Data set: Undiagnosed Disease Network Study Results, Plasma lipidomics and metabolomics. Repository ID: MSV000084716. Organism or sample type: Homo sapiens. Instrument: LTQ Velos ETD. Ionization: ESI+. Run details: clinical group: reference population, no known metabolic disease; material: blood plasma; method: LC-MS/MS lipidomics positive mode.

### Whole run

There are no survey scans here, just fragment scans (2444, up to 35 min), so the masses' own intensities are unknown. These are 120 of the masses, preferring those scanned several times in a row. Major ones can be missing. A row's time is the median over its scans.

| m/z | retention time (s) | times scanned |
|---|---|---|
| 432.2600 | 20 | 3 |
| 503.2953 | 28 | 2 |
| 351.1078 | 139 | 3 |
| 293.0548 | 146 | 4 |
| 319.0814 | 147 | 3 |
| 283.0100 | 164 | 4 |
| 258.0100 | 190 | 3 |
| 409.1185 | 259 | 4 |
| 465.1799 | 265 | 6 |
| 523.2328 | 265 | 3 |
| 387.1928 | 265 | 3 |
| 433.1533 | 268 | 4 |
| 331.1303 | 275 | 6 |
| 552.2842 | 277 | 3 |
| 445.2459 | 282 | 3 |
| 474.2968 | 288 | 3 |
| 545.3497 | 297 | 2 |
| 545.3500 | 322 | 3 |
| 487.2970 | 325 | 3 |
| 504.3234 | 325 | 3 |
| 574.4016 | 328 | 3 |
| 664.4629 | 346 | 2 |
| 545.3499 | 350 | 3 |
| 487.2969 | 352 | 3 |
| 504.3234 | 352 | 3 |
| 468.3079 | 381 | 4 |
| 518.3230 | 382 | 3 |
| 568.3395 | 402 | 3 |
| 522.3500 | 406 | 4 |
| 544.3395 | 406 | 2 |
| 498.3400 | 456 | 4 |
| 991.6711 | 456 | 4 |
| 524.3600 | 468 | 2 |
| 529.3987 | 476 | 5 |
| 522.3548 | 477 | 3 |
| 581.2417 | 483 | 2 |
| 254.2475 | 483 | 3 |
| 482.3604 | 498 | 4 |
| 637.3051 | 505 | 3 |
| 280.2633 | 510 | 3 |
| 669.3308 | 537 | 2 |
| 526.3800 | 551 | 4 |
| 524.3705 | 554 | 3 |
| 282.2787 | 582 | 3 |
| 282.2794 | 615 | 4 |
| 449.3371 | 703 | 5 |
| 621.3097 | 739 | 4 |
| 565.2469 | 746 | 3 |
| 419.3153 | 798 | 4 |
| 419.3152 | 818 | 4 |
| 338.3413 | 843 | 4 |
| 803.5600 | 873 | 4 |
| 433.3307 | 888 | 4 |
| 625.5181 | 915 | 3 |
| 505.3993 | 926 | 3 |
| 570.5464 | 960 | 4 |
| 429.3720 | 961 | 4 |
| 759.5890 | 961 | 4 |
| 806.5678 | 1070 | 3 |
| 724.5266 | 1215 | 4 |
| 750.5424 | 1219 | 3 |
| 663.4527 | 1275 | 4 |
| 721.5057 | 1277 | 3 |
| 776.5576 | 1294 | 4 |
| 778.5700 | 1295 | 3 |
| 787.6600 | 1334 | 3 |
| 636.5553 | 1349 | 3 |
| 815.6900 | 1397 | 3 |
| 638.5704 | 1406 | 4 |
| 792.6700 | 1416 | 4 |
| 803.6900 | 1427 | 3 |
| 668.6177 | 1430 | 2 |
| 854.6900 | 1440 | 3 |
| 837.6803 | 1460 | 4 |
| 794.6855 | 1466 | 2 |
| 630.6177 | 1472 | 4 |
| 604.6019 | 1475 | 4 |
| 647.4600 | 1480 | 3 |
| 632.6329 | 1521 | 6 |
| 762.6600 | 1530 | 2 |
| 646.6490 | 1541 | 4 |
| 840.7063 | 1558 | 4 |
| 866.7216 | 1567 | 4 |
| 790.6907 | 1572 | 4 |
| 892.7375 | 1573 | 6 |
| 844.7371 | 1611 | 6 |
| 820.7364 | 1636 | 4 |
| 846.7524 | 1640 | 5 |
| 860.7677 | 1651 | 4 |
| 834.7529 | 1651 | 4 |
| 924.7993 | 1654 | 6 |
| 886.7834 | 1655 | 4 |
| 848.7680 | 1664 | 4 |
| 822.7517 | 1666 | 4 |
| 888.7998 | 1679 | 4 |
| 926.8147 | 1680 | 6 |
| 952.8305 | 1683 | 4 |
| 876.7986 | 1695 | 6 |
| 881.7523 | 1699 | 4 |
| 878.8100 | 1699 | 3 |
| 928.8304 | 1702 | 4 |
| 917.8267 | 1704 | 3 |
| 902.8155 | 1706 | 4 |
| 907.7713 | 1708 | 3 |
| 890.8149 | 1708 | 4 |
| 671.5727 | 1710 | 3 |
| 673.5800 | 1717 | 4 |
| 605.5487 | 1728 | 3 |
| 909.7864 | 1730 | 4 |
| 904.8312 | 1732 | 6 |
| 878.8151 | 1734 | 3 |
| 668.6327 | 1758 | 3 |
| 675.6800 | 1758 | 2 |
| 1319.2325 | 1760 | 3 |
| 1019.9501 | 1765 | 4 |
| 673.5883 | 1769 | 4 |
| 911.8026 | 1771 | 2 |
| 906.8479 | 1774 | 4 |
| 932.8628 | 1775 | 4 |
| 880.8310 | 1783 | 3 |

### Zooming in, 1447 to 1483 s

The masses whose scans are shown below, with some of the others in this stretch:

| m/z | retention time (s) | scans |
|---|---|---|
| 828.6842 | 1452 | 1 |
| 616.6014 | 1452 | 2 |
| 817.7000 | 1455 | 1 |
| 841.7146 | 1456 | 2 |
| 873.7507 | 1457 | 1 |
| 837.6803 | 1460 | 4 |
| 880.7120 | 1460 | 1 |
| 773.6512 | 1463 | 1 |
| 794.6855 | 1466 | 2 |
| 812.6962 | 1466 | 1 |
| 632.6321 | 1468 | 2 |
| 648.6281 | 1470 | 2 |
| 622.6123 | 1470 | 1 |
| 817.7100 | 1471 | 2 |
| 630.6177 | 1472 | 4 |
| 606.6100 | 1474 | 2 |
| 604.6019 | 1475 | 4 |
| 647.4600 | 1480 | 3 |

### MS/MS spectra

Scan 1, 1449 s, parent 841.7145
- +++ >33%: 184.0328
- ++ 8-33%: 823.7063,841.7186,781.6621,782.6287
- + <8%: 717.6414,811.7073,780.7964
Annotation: Mass differences fit H2O to 823.7063. Tentative composition C49H98N2O6P+. A better scan would help confirm this.

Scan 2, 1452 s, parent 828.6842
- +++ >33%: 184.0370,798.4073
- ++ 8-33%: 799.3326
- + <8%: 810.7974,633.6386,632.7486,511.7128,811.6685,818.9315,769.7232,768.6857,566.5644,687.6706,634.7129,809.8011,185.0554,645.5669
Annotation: Lipid PC O-40:2 (C48H94NO7P, [M+H]+); chains and positions are not fixed. A better scan would help confirm this. Confidence 0.91.

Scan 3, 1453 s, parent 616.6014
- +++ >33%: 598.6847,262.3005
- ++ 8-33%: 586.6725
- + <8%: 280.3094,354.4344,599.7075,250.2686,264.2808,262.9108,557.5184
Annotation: Composition C41H78NO2+; not identified further. A better scan would help confirm this. Some main peaks are unassigned, so the spectrum may be mixed.

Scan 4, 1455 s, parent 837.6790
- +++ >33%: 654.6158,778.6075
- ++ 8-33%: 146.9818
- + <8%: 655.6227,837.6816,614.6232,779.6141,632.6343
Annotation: Mass differences fit C3H9N to 778.6075. Likely the lipid SM 42:1;O2 (C47H95N2O6P, [M+Na]+). Confidence 0.83.

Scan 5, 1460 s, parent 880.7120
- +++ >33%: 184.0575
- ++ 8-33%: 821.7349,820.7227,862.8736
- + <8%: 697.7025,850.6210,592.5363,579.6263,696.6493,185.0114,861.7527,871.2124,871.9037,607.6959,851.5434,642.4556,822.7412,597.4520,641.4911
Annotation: Tentative composition C52H99NO7P+. A better scan would help confirm this.

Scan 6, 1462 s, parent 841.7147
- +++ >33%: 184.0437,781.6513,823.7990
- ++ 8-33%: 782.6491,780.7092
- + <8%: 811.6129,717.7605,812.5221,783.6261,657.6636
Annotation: Tentative composition C49H98N2O6P+. A better scan would help confirm this.

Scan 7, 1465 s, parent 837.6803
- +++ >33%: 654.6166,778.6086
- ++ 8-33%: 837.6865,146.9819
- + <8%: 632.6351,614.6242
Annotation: Mass differences fit C3H9N to 778.6086. Likely the lipid SM 42:1;O2 (C47H95N2O6P, [M+Na]+). Confidence 0.83.

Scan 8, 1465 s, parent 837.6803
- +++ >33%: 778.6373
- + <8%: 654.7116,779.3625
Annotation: Composition C47H95N2NaO6P+; not identified further. A better scan would help confirm this.

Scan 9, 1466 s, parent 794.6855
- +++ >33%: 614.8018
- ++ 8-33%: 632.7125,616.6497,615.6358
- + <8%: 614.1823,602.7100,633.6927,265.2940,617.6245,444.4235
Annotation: Composition C48H92NO7+; not identified further. A better scan would help confirm this. Some main peaks are unassigned, so the spectrum may be mixed.

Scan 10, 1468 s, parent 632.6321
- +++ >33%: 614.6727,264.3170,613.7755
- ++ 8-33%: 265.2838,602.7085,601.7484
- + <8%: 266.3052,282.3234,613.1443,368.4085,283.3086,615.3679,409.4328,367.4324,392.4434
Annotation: Composition C42H82NO2+; not identified further. A better scan would help confirm this. Some main peaks are unassigned, so the spectrum may be mixed.

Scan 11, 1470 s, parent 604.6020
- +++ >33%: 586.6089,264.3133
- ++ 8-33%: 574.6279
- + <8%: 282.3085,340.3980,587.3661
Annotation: Composition C40H78NO2+; not identified further. A better scan would help confirm this. Some main peaks are unassigned, so the spectrum may be mixed.

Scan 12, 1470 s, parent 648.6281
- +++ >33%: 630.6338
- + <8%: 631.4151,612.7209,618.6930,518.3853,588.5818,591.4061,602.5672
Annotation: Composition C42H82NO3+; not identified further. A better scan would help confirm this. Some main peaks are unassigned, so the spectrum may be mixed.

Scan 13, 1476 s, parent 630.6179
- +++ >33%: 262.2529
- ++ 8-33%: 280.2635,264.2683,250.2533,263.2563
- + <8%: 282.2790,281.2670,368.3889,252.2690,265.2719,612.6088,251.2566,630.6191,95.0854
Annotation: A weak lead: Cer 42:2;O2, C42H81NO3, [M+H-H2O]+. Confidence 0.65.

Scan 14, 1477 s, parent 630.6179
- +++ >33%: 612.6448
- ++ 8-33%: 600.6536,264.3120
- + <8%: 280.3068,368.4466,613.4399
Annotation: Likely inorganic or metal-containing ion. Confidence 0.80.

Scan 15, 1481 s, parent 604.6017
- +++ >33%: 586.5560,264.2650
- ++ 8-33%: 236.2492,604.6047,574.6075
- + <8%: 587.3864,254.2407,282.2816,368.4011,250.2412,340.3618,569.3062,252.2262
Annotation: Composition C40H78NO2+; not identified further. A better scan would help confirm this. Some main peaks are unassigned, so the spectrum may be mixed.

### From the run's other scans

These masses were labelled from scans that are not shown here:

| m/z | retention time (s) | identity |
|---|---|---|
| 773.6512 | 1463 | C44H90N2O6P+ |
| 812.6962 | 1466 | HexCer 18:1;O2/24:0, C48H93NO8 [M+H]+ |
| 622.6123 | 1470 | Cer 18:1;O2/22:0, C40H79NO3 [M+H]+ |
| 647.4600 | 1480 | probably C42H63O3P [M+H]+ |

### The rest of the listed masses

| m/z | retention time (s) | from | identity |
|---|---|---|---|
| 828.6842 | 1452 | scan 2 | likely PC O-40:2, C48H94NO7P [M+H]+ |
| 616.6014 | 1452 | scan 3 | probably C41H78NO2+ (the spectrum may be mixed) |
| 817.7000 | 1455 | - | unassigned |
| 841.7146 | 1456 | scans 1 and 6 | tentatively C49H98N2O6P+ |
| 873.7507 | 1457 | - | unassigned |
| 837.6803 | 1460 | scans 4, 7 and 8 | likely SM 42:1;O2, C47H95N2O6P [M+Na]+ |
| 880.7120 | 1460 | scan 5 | tentatively C52H99NO7P+ |
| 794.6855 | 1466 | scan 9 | probably C48H92NO7+ (the spectrum may be mixed) |
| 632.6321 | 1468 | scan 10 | probably C42H82NO2+ (the spectrum may be mixed) |
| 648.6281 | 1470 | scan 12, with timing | probably [M+H]+ of the molecule that gives 630.6177 (tentatively Cer 42:2;O2) |
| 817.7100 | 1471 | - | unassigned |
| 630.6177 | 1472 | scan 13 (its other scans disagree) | tentatively Cer 42:2;O2, C42H81NO3 [M+H-H2O]+ |
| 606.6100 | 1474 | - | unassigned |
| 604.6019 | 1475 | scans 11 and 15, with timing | probably [M+H-H2O]+ of the molecule that gives 622.6123 (Cer 18:1;O2/22:0) |

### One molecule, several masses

- At 1470 s, 2 masses probably come from one molecule, Cer 18:1;O2/22:0 (C40H79NO3): 622.6123 [M+H]+ and 604.6019 [M+H-H2O]+.
- At 1472 s, 2 masses probably come from one molecule, tentatively Cer 42:2;O2 (C42H81NO3): 630.6177 [M+H-H2O]+ and 648.6281 [M+H]+.